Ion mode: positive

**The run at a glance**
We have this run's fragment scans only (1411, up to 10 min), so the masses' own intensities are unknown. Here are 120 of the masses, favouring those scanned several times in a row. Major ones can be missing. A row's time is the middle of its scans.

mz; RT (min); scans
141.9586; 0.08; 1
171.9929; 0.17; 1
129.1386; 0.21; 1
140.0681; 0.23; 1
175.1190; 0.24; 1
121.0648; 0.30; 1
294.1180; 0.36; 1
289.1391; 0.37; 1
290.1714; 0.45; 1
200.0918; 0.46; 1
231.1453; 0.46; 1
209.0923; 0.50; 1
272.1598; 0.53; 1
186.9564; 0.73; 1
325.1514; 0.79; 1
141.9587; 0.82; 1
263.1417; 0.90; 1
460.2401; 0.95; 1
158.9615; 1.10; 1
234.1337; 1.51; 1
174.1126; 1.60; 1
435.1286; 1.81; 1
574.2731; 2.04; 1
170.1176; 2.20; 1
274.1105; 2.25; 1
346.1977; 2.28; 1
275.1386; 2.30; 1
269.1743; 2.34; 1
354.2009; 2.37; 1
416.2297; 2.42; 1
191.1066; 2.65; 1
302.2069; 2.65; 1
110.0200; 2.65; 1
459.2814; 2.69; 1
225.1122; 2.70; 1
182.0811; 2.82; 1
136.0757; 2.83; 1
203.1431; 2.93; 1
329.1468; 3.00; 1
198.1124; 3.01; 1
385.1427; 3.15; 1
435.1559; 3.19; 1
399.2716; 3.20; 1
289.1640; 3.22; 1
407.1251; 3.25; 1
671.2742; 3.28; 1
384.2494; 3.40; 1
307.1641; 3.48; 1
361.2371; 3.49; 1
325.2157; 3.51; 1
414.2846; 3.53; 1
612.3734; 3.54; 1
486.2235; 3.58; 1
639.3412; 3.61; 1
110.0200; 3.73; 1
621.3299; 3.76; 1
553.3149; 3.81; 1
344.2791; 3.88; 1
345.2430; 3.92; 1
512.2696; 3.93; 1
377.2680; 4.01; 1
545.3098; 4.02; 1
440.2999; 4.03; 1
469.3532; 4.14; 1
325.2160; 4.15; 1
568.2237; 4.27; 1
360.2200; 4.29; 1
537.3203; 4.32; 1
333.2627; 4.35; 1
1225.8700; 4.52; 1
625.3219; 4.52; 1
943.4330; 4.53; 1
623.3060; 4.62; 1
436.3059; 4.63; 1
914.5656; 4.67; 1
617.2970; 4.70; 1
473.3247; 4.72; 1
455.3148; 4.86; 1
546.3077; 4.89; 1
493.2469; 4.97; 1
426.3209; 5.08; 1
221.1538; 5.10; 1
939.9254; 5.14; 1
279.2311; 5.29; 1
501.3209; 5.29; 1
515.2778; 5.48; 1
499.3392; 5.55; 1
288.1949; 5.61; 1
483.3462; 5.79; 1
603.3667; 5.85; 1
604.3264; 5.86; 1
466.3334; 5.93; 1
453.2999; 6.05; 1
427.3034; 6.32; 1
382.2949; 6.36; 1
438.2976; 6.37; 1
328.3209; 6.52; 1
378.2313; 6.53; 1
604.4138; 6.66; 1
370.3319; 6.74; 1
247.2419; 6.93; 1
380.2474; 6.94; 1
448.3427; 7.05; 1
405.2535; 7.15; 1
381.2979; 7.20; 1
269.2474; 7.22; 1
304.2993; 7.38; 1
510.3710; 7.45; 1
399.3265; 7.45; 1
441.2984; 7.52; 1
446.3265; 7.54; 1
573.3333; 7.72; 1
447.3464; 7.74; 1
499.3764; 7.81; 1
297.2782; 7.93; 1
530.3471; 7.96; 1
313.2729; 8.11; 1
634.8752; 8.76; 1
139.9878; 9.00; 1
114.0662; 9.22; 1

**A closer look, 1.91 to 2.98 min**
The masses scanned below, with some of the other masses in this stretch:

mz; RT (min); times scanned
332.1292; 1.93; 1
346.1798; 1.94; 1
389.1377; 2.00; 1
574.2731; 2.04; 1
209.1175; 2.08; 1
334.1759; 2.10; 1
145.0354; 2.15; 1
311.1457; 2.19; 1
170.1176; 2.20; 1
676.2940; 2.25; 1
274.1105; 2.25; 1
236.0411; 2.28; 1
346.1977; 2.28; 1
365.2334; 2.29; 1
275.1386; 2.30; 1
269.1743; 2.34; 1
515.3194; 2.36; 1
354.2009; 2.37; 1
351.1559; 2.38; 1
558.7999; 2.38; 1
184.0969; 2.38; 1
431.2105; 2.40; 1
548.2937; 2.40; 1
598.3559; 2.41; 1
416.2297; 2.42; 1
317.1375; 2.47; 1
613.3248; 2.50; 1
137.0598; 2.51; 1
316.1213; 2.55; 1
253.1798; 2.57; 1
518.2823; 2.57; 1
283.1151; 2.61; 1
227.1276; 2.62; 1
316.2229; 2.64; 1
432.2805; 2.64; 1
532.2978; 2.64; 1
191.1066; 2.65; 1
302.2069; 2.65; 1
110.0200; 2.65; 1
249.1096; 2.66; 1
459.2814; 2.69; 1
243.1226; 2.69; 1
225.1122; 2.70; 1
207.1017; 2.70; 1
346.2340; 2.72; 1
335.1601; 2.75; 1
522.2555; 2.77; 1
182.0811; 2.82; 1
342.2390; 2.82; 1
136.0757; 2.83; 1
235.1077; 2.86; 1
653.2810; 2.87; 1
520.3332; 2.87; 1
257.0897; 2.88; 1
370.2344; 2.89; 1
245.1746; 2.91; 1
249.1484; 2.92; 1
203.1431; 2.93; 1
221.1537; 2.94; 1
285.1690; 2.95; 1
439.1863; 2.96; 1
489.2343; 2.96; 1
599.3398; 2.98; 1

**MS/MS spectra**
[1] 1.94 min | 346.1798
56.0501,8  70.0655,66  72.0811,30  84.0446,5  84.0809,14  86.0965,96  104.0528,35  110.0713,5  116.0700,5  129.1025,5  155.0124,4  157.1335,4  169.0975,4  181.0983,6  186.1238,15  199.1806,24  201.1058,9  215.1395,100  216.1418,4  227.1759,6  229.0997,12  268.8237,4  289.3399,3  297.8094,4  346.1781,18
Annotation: Likely formula C15H27N3O4S ([M+H]+, ion C15H28N3O4S+). Confidence 0.98.
Ranked candidates for C15H27N3O4S [M+H]+:
  Met-Pro-Val, CSCCC(N)C(=O)N1CCCC1C(=O)NC(C(=O)O)C(C)C, p=0.32
  other, p=0.68
Peak formulas, by exact mass:
  346.1781 precursor
  229.0997 C10H17N2O2S+
  227.1759 C12H23N2O2+
  215.1395 C10H19N2O3+
  201.1058 C9H17N2OS+
  199.1806 C11H23N2O+
  186.1238 C8H16N3O2+
  181.0983 C9H13N2O2+
  129.1025 C6H13N2O+
  116.0700 C5H10NO2+
  110.0713 C5H8N3+
  104.0528 C4H10NS+
  86.0965 C5H12N+
  84.0809 C5H10N+
  84.0446 C4H6NO+
  72.0811 C4H10N+
  70.0655 C4H8N+
  56.0501 C3H6N+

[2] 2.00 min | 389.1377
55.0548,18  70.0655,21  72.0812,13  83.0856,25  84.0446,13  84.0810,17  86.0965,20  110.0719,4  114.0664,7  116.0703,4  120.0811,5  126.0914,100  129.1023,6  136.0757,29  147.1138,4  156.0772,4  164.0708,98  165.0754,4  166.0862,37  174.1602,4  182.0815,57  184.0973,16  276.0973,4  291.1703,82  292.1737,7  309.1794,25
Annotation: By mass alone: 136.0757 C8H10NO+, 129.1023 C6H13N2O+, 126.0914 C7H12NO+, 86.0965 C5H12N+, 84.0810 C5H10N+, 84.0446 C4H6NO+, 83.0856 C6H11+, 72.0812 C4H10N+, 70.0655 C4H8N+, 55.0548 C4H7+. Commonly read as 136.0757 (tyrosine immonium), 86.0965 (leucine or isoleucine immonium), 84.0810 (lysine or pipecolate immonium), though other structures fit. Tentative formulas, best first: C16H25N2O7S+ 0.24.

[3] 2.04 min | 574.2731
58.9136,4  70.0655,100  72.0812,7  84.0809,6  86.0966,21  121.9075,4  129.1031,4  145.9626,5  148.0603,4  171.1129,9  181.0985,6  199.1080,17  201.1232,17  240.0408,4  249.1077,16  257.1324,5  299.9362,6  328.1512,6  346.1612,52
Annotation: Likely formula C24H39N5O11 ([M+H]+, ion C24H40N5O11+). Confidence 0.98. Class: Polypeptides.
Ranked candidates for C24H39N5O11 [M+H]+:
  CCC(C)C(NC(=O)C(N)CC(=O)O)C(=O)N1CCCC1C(=O)NC(C(=O)NC(CCC(=O)O)C(=O)O)C(C)O (in silico), p=0.07
  CC(C)C(NC(=O)C(N)CCC(=O)O)C(=O)N1CCCC1C(=O)NC(C(=O)NC(CCC(=O)O)C(=O)O)C(C)O (in silico), p=0.03
  CC(C)CC(N)C(=O)NC(CC(=O)O)C(=O)N1CCCC1C(=O)NC(C(=O)NC(CCC(=O)O)C(=O)O)C(C)O (in silico), p=0.03
  other, p=0.87
Peak formulas, by exact mass:
  346.1612 C14H24N3O7+
  328.1512 C14H22N3O6+
  257.1324 C20H17+
  249.1077 C9H17N2O6+
  201.1232 C9H17N2O3+
  199.1080 C9H15N2O3+
  171.1129 C8H15N2O2+
  148.0603 C5H10NO4+
  129.1031 C6H13N2O+
  86.0966 C5H12N+
  84.0809 C5H10N+
  72.0812 C4H10N+
  70.0655 C4H8N+

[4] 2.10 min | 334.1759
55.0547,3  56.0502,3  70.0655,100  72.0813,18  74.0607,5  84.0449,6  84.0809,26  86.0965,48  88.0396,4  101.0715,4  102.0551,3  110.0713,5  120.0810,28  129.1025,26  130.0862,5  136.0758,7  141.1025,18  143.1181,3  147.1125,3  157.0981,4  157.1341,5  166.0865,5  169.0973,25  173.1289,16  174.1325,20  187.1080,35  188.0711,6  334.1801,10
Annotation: Likely formula C17H23N3O4 ([M+H]+, ion C17H24N3O4+). Confidence 0.98.
Ranked candidates for C17H23N3O4 [M+H]+:
  Pro-Ala-Phe, CC(NC(=O)C1CCCN1)C(=O)NC(Cc1ccccc1)C(=O)O, p=0.45
  Ala-Pro-Phe, CC(N)C(=O)N1CCCC1C(=O)NC(Cc1ccccc1)C(=O)O, p=0.11
  Ala-Phe-Pro, CC(N)C(=O)NC(Cc1ccccc1)C(=O)N1CCCC1C(=O)O, p=0.03
  other, p=0.41
Peak formulas, by exact mass:
  334.1801 precursor
  188.0711 C11H10NO2+
  187.1080 C8H15N2O3+
  173.1289 C8H17N2O2+
  169.0973 C8H13N2O2+
  166.0865 C9H12NO2+
  157.1341 C8H17N2O+
  157.0981 C7H13N2O2+
  141.1025 C7H13N2O+
  136.0758 C8H10NO+
  130.0862 C6H12NO2+
  129.1025 C6H13N2O+
  120.0810 C8H10N+
  110.0713 C5H8N3+
  101.0715 C4H9N2O+
  86.0965 C5H12N+
  84.0809 C5H10N+
  84.0449 C4H6NO+
  74.0607 C3H8NO+
  72.0813 C4H10N+
  70.0655 C4H8N+

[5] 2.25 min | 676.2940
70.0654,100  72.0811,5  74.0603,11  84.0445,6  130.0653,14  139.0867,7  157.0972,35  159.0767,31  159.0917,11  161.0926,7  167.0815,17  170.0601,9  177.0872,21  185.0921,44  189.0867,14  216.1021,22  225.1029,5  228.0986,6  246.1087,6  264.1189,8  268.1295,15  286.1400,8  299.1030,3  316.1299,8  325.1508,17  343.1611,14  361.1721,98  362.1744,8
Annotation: Likely formula C30H41N7O11 ([M+H]+, ion C30H42N7O11+). Confidence 0.92. Class: Polypeptides.
Peak formulas, by exact mass:
  264.1189 C9H18N3O6+
  225.1029 C14H13N2O+
  216.1021 C13H14NO2+
  189.0867 C7H13N2O4+
  185.0921 C8H13N2O3+
  177.0872 C6H13N2O4+
  170.0601 C11H8NO+
  167.0815 C8H11N2O2+
  161.0926 C6H13N2O3+
  159.0917 C10H11N2+
  159.0767 C6H11N2O3+
  157.0972 C7H13N2O2+
  139.0867 C7H11N2O+
  130.0653 C9H8N+
  84.0445 C4H6NO+
  74.0603 C3H8NO+
  72.0811 C4H10N+
  70.0654 C4H8N+

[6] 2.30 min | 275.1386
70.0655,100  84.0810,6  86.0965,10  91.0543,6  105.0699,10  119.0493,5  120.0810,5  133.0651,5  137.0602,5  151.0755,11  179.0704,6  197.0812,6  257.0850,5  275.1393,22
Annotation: Composition C15H19N2O3+; not identified further. Confidence 1.00. Class: Carboxylic acids and derivatives.
Peak formulas, by exact mass:
  275.1393 precursor
  179.0704 C10H11O3+ loss of C5H8N2
  151.0755 C9H11O2+
  137.0602 C8H9O2+
  133.0651 C9H9O+
  120.0810 C8H10N+
  119.0493 C8H7O+
  105.0699 C8H9+
  91.0543 C7H7+
  86.0965 C5H12N+
  84.0810 C5H10N+
  70.0655 C4H8N+

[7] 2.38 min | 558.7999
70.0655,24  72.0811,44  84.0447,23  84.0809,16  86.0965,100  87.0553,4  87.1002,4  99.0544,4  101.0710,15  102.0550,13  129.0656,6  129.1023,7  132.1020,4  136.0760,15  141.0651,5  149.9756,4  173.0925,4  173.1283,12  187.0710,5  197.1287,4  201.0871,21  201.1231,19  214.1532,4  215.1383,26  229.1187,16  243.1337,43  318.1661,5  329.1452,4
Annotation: By mass alone: 136.0760 C8H10NO+, 129.1023 C6H13N2O+, 129.0656 C5H9N2O2+, 102.0550 C4H8NO2+, 101.0710 C4H9N2O+, 86.0965 C5H12N+, 84.0809 C5H10N+, 84.0447 C4H6NO+, 72.0811 C4H10N+, 70.0655 C4H8N+. Commonly read as 136.0760 (tyrosine immonium), 86.0965 (leucine or isoleucine immonium), 84.0809 (lysine or pipecolate immonium), though other structures fit.

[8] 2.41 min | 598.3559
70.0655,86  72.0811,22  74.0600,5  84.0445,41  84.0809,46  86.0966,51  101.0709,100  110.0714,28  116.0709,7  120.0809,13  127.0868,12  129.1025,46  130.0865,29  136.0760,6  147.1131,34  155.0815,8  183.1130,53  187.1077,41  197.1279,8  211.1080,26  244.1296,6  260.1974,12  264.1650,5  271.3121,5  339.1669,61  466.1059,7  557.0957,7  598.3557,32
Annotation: Likely formula C27H47N7O8 ([M+H]+, ion C27H48N7O8+). Confidence 0.98. Class: Polypeptides.
Peak formulas, by exact mass:
  598.3557 precursor
  339.1669 C15H23N4O5+
  271.3121 C17H39N2+
  260.1974 C12H26N3O3+
  211.1080 C10H15N2O3+
  197.1279 C10H17N2O2+
  187.1077 C8H15N2O3+
  183.1130 C9H15N2O2+
  155.0815 C7H11N2O2+
  147.1131 C6H15N2O2+
  136.0760 C8H10NO+
  130.0865 C6H12NO2+
  129.1025 C6H13N2O+
  127.0868 C6H11N2O+
  120.0809 C8H10N+
  116.0709 C5H10NO2+
  110.0714 C5H8N3+
  101.0709 C4H9N2O+
  86.0966 C5H12N+
  84.0809 C5H10N+
  84.0445 C4H6NO+
  74.0600 C3H8NO+
  72.0811 C4H10N+
  70.0655 C4H8N+

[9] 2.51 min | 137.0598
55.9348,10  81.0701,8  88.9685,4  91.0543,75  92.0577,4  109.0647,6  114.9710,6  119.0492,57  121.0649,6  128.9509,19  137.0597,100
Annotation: Likely formula C8H8O2 ([M+H]+, ion C8H9O2+). Confidence 0.99.
Ranked candidates for C8H8O2 [M+H]+:
  Phenylacetic acid, O=C(O)Cc1ccccc1, p=0.34
  2'-Hydroxyacetophenone, CC(=O)c1ccccc1O, p=0.05
  3,4-Dihydroxystyrene, C=Cc1ccc(O)c(O)c1, p=0.04
  other, p=0.57
Peak formulas, by exact mass:
  137.0597 precursor
  119.0492 C8H7O+ loss of H2O
  109.0647 C7H9O+ loss of CO
  91.0543 C7H7+ loss of CH2O2
  81.0701 C6H9+ loss of C2O2

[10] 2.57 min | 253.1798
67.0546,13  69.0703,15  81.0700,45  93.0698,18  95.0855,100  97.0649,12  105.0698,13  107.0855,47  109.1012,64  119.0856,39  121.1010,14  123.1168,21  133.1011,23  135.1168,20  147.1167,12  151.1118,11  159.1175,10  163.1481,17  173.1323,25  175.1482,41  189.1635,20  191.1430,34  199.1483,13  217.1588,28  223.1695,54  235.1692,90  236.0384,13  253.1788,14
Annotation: Likely formula C15H24O3 ([M+H]+, ion C15H25O3+). Confidence 0.88.
Peak formulas, by exact mass:
  253.1788 precursor
  235.1692 C15H23O2+ loss of H2O
  223.1695 C14H23O2+ loss of CH2O
  217.1588 C15H21O+ loss of 2 H2O
  199.1483 C15H19+ loss of 3 H2O
  191.1430 C13H19O+ loss of C2H6O2
  189.1635 C14H21+ loss of CH2O2 + H2O
  175.1482 C13H19+ loss of C2H6O3
  173.1323 C13H17+
  163.1481 C12H19+ loss of C3H6O3
  159.1175 C12H15+
  151.1118 C10H15O+
  147.1167 C11H15+
  135.1168 C10H15+
  133.1011 C10H13+
  123.1168 C9H15+
  121.1010 C9H13+
  119.0856 C9H11+
  109.1012 C8H13+
  107.0855 C8H11+
  105.0698 C8H9+
  97.0649 C6H9O+
  95.0855 C7H11+
  93.0698 C7H9+
  81.0700 C6H9+
  69.0703 C5H9+
  67.0546 C5H7+

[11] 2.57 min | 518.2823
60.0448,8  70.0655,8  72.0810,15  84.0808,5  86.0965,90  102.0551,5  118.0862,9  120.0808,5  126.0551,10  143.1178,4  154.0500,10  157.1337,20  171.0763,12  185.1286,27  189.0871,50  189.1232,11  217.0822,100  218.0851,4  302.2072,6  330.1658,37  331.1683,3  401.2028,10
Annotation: Likely formula C22H39N5O9 ([M+H]+, ion C22H40N5O9+). Confidence 0.98. Class: Carboxylic acids and derivatives.
Peak formulas, by exact mass:
  401.2028 C17H29N4O7+
  330.1658 C14H24N3O6+
  302.2072 C14H28N3O4+
  217.0822 C8H13N2O5+
  189.1232 C8H17N2O3+
  189.0871 C7H13N2O4+
  185.1286 C9H17N2O2+
  171.0763 C7H11N2O3+
  157.1337 C8H17N2O+
  154.0500 C7H8NO3+
  126.0551 C6H8NO2+
  120.0808 C8H10N+
  118.0862 C5H12NO2+
  102.0551 C4H8NO2+
  86.0965 C5H12N+
  84.0808 C5H10N+
  72.0810 C4H10N+
  70.0655 C4H8N+
  60.0448 C2H6NO+

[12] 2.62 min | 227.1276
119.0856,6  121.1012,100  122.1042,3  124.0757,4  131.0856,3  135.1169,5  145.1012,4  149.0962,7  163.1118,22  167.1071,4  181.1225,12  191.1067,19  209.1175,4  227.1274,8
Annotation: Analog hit: 2-Methyl-3-methoxy-4-phenylbutyric acid | COC(Cc1ccccc1)C(C)C(=O)O | [M+H]+ | delta +18.0106 | +H2O. Ion formula C12H19O4+. Suggests water added: a hydrated form, or a less dehydrated ion of the same compound. The link is tentative.
Peak formulas, by exact mass:
  227.1274 precursor
  209.1175 C12H17O3+ loss of H2O
  191.1067 C12H15O2+ loss of 2 H2O
  181.1225 C11H17O2+ loss of CH2O2
  167.1071 C10H15O2+ loss of C2H4O2
  163.1118 C11H15O+ loss of CH2O2 + H2O
  149.0962 C10H13O+ loss of C2H6O3
  145.1012 C11H13+
  135.1169 C10H15+ loss of C2H4O4
  131.0856 C10H11+
  121.1012 C9H13+
  119.0856 C9H11+

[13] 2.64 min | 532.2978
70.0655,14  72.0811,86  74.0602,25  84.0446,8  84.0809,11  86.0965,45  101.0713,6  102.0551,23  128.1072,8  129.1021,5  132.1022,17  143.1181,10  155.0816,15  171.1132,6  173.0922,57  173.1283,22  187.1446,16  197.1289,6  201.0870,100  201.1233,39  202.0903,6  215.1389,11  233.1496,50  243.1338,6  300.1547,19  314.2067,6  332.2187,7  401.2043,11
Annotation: Likely formula C23H41N5O9 ([M+H]+, ion C23H42N5O9+). Confidence 1.00. Class: Carboxylic acids and derivatives.
Peak formulas, by exact mass:
  401.2043 C17H29N4O7+
  332.2187 C15H30N3O5+
  314.2067 C15H28N3O4+
  300.1547 C13H22N3O5+
  243.1338 C11H19N2O4+
  233.1496 C10H21N2O4+
  215.1389 C10H19N2O3+
  201.1233 C9H17N2O3+
  201.0870 C8H13N2O4+
  197.1289 C10H17N2O2+
  187.1446 C9H19N2O2+
  173.1283 C8H17N2O2+
  173.0922 C7H13N2O3+
  171.1132 C8H15N2O2+
  155.0816 C7H11N2O2+
  143.1181 C7H15N2O+
  132.1022 C6H14NO2+
  129.1021 C6H13N2O+
  128.1072 C7H14NO+
  102.0551 C4H8NO2+
  101.0713 C4H9N2O+
  86.0965 C5H12N+
  84.0809 C5H10N+
  84.0446 C4H6NO+
  74.0602 C3H8NO+
  72.0811 C4H10N+
  70.0655 C4H8N+

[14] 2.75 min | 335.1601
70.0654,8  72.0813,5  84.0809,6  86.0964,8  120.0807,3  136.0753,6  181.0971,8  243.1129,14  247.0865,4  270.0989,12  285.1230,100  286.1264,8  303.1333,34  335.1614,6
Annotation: Likely formula C17H22N2O5 ([M+H]+, ion C17H23N2O5+). Confidence 0.73.
Peak formulas, by exact mass:
  335.1614 precursor
  303.1333 C16H19N2O4+ loss of CH4O
  285.1230 C16H17N2O3+
  270.0989 C15H14N2O3+•
  243.1129 C14H15N2O2+ loss of C3H8O3
  181.0971 C9H13N2O2+
  136.0753 C8H10NO+
  86.0964 C5H12N+
  84.0809 C5H10N+
  72.0813 C4H10N+
  70.0654 C4H8N+

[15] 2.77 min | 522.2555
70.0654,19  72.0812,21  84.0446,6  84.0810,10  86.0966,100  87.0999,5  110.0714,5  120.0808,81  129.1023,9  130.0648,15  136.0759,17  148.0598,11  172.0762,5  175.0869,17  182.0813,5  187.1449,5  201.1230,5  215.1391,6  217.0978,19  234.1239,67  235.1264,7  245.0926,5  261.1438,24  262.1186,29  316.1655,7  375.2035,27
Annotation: Likely formula C24H35N5O8 ([M+H]+, ion C24H36N5O8+). Confidence 1.00. Class: Polypeptides.
Ranked candidates for C24H35N5O8 [M+H]+:
  CC(C)CC(NC(=O)C(Cc1ccccc1)NC(=O)C(N)CC(N)=O)C(=O)NC(CCC(=O)O)C(=O)O (in silico), p=0.12
  CCC(C)C(NC(=O)C(Cc1ccccc1)NC(=O)C(N)CC(N)=O)C(=O)NC(CCC(=O)O)C(=O)O (in silico), p=0.04
  other, p=0.84
Peak formulas, by exact mass:
  316.1655 C17H22N3O3+
  262.1186 C13H16N3O3+
  261.1438 C11H21N2O5+
  245.0926 C13H13N2O3+
  234.1239 C12H16N3O2+
  217.0978 C12H13N2O2+
  215.1391 C10H19N2O3+
  201.1230 C9H17N2O3+
  187.1449 C9H19N2O2+
  182.0813 C9H12NO3+
  175.0869 C10H11N2O+
  172.0762 C11H10NO+
  148.0598 C5H10NO4+
  136.0759 C8H10NO+
  130.0648 C9H8N+
  129.1023 C6H13N2O+
  120.0808 C8H10N+
  110.0714 C5H8N3+
  86.0966 C5H12N+
  84.0810 C5H10N+
  84.0446 C4H6NO+
  72.0812 C4H10N+
  70.0654 C4H8N+

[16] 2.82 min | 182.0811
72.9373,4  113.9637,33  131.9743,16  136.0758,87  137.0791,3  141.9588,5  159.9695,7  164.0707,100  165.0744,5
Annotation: Likely formula C9H11NO3 ([M+H]+, ion C9H12NO3+). Confidence 0.90.
Peak formulas, by exact mass:
  164.0707 C9H10NO2+ loss of H2O
  136.0758 C8H10NO+ loss of CH2O2

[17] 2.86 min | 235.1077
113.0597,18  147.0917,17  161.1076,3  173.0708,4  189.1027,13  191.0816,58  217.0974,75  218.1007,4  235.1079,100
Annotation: [M+H]+ of C12H14N2O3; best candidate, uncertain: 4-(2-hydroxyethyl)-6,7-dimethyl-1H-quinoxaline-2,3-dione, Cc1cc2[nH]c(=O)c(=O)n(CCO)c2cc1C. Confidence 0.55.
Ranked candidates for C12H14N2O3 [M+H]+:
  4-(2-hydroxyethyl)-6,7-dimethyl-1H-quinoxaline-2,3-dione, Cc1cc2[nH]c(=O)c(=O)n(CCO)c2cc1C, p=0.55
  other, p=0.45
Peak formulas, by exact mass:
  235.1079 precursor
  217.0974 C12H13N2O2+ loss of H2O
  191.0816 C10H11N2O2+ loss of C2H4O
  189.1027 C11H13N2O+ loss of CH2O2
  173.0708 C10H9N2O+ loss of C2H6O2
  161.1076 C10H13N2+ loss of C2H2O3
  147.0917 C9H11N2+ loss of C3H4O3
  113.0597 C6H9O2+

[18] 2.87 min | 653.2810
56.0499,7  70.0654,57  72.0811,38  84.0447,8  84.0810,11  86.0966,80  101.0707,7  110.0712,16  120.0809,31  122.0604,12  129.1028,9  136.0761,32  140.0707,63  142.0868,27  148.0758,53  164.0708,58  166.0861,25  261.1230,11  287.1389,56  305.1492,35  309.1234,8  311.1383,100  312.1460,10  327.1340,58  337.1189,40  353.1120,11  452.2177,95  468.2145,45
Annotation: Tentative composition C33H41N4O10+. Confidence 0.54.
Peak formulas, by exact mass:
  468.2145 C25H30N3O6+
  452.2177 C25H30N3O5+
  353.1120 C19H17N2O5+
  337.1189 C19H17N2O4+
  327.1340 C18H19N2O4+
  312.1460 C15H22NO6+
  311.1383 C18H19N2O3+
  309.1234 C18H17N2O3+
  305.1492 C16H21N2O4+
  287.1389 C16H19N2O3+
  261.1230 C14H17N2O3+
  166.0861 C9H12NO2+
  164.0708 C9H10NO2+
  148.0758 C9H10NO+
  142.0868 C7H12NO2+
  140.0707 C7H10NO2+
  136.0761 C8H10NO+
  129.1028 C6H13N2O+
  122.0604 C7H8NO+
  120.0809 C8H10N+
  110.0712 C5H8N3+
  101.0707 C4H9N2O+
  86.0966 C5H12N+
  84.0810 C5H10N+
  84.0447 C4H6NO+
  72.0811 C4H10N+
  70.0654 C4H8N+
  56.0499 C3H6N+

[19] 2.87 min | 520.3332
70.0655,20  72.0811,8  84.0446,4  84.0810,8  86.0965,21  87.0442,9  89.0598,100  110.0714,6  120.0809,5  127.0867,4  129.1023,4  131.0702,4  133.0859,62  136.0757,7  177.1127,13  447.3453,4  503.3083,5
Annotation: Tentative composition C22H50NO12+. Confidence 0.79.
Peak formulas, by exact mass:
  503.3083 C22H47O12+ loss of NH3
  177.1127 C8H17O4+
  133.0859 C6H13O3+
  89.0598 C4H9O2+
  87.0442 C4H7O2+

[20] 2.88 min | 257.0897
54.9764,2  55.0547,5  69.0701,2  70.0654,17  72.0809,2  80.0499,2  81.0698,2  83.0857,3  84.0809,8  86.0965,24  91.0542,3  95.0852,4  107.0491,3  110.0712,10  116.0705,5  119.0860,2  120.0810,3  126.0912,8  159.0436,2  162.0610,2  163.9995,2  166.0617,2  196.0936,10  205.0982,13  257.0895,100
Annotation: Elutes with scan 17, and together they fit one molecule, C12H14N2O3, as [M+H]+ there and [M+Na]+ here. That would make the ion C12H14N2NaO3+.
Peak formulas, by exact mass:
  257.0895 precursor
  205.0982 C11H13N2O2+ loss of CHNaO
  159.0436 C10H7O2+ loss of C2H7N2NaO
  126.0912 C7H12NO+
  120.0810 C8H10N+
  119.0860 C9H11+
  116.0705 C5H10NO2+
  107.0491 C7H7O+
  95.0852 C7H11+
  91.0542 C7H7+
  84.0809 C5H10N+
  83.0857 C6H11+
  81.0698 C6H9+
  80.0499 C5H6N+
  72.0809 C4H10N+
  70.0654 C4H8N+
  69.0701 C5H9+
  55.0547 C4H7+

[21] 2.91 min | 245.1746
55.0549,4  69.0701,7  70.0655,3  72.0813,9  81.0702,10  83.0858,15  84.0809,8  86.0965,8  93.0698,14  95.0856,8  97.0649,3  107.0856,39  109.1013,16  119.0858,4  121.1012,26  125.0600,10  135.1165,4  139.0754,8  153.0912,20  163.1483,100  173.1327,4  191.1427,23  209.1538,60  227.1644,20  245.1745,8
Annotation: Level 3: related to the [M+H]+ ion of 3-hydroxylauric acid, CCCCCCCCCC(O)CC(=O)O, with +CO (+27.9949 Da). That gives C13H24O4 ([M+H]+). The scaffold is a hypothesis.
Peak formulas, by exact mass:
  245.1745 precursor
  227.1644 C13H23O3+ loss of H2O
  209.1538 C13H21O2+ loss of 2 H2O
  191.1427 C13H19O+ loss of 3 H2O
  163.1483 C12H19+
  135.1165 C10H15+
  125.0600 C7H9O2+
  121.1012 C9H13+
  109.1013 C8H13+
  107.0856 C8H11+
  97.0649 C6H9O+
  95.0856 C7H11+
  93.0698 C7H9+
  83.0858 C6H11+
  81.0702 C6H9+

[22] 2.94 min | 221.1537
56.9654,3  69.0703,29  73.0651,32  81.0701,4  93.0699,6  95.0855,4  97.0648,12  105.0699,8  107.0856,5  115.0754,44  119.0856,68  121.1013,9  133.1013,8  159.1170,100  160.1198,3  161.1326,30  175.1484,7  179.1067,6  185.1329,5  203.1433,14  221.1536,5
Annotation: Composition C14H21O2+; not identified further. Confidence 1.00.
Peak formulas, by exact mass:
  221.1536 precursor
  203.1433 C14H19O+ loss of H2O
  185.1329 C14H17+ loss of 2 H2O
  179.1067 C11H15O2+ loss of C3H6
  175.1484 C13H19+ loss of CH2O2
  161.1326 C12H17+ loss of C2H4O2
  159.1170 C12H15+ loss of C2H6O2
  133.1013 C10H13+ loss of C4H8O2
  121.1013 C9H13+
  119.0856 C9H11+
  115.0754 C6H11O2+
  107.0856 C8H11+
  105.0699 C8H9+
  97.0648 C6H9O+
  93.0699 C7H9+
  73.0651 C4H9O+
  69.0703 C5H9+

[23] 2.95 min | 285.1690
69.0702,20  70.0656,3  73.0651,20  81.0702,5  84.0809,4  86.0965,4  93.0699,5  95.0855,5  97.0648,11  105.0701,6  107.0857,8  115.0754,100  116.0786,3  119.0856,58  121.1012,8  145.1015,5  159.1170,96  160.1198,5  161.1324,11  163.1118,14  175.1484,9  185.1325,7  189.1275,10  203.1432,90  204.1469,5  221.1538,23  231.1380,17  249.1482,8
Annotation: Composition C15H25O5+; not identified further. Confidence 0.99.
Peak formulas, by exact mass:
  249.1482 C15H21O3+ loss of 2 H2O
  231.1380 C15H19O2+ loss of 3 H2O
  221.1538 C14H21O2+ loss of CH2O2 + H2O
  203.1432 C14H19O+
  189.1275 C13H17O+
  185.1325 C14H17+
  175.1484 C13H19+
  163.1118 C11H15O+
  161.1324 C12H17+
  159.1170 C12H15+
  145.1015 C11H13+
  121.1012 C9H13+
  119.0856 C9H11+
  115.0754 C6H11O2+
  107.0857 C8H11+
  105.0701 C8H9+
  97.0648 C6H9O+
  95.0855 C7H11+
  93.0699 C7H9+
  81.0702 C6H9+
  73.0651 C4H9O+
  69.0702 C5H9+

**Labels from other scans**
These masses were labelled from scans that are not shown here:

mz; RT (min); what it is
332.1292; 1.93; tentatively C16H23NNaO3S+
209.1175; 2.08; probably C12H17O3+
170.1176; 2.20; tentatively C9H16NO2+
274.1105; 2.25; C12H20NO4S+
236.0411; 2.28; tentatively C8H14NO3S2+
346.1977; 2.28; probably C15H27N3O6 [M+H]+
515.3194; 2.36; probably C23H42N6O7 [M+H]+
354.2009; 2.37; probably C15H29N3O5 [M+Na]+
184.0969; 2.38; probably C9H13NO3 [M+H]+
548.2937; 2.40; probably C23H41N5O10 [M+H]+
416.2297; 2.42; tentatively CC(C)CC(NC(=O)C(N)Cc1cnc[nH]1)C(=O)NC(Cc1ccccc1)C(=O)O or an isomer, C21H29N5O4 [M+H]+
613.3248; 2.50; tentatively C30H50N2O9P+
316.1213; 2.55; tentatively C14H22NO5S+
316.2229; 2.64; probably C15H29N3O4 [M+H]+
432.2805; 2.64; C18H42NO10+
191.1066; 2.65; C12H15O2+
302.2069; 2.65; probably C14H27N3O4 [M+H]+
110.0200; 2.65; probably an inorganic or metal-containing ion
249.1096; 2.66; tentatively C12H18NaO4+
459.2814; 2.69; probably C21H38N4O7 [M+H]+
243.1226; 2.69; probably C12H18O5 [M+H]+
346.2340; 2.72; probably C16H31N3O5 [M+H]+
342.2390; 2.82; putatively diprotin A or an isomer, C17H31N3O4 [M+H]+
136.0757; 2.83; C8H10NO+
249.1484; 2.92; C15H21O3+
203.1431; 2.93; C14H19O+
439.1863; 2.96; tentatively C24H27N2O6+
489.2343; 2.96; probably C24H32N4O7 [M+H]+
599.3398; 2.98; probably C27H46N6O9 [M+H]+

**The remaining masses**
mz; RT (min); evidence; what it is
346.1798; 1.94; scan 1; probably C15H27N3O4S [M+H]+
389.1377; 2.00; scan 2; no label
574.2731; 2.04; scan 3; probably C24H39N5O11 [M+H]+
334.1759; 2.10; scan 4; probably C17H23N3O4 [M+H]+
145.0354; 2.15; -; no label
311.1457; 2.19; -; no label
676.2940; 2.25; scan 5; probably C30H41N7O11 [M+H]+
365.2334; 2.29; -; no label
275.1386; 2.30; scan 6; C15H19N2O3+
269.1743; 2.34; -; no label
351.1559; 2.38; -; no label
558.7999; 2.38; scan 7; no label
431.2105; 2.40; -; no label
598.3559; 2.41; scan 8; probably C27H47N7O8 [M+H]+
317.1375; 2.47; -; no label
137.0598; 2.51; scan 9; probably C8H8O2 [M+H]+
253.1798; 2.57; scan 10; probably C15H24O3 [M+H]+
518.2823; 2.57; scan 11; probably C22H39N5O9 [M+H]+
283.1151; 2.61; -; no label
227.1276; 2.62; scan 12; C12H19O4+
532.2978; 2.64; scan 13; probably C23H41N5O9 [M+H]+
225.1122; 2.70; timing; probably [M+H-H2O]+ of the molecule that gives 243.1226 (C12H18O5)
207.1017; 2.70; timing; probably [M+H-2H2O]+ of the molecule that gives 243.1226 (C12H18O5)
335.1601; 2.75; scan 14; probably C17H22N2O5 [M+H]+
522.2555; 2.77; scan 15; probably C24H35N5O8 [M+H]+
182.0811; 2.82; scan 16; probably C9H11NO3 [M+H]+
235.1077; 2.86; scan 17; tentatively 4-(2-hydroxyethyl)-6,7-dimethyl-1H-quinoxaline-2,3-dione, C12H14N2O3 [M+H]+
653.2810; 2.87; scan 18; tentatively C33H41N4O10+
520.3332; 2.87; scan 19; tentatively C22H50NO12+
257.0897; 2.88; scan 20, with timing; probably [M+Na]+ of the molecule that gives 235.1077 (C12H14N2O3)
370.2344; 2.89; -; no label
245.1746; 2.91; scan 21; probably C13H24O4 [M+H]+
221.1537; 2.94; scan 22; C14H21O2+
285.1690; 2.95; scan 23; C15H25O5+

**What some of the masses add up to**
- At 2.69 min, 3 masses probably come from one molecule, C12H18O5: 243.1226 [M+H]+, 225.1122 [M+H-H2O]+ and 207.1017 [M+H-2H2O]+.
- At 2.86 min, 2 masses probably come from one molecule, tentatively 4-(2-hydroxyethyl)-6,7-dimethyl-1H-quinoxaline-2,3-dione (C12H14N2O3): 235.1077 [M+H]+ and 257.0897 [M+Na]+.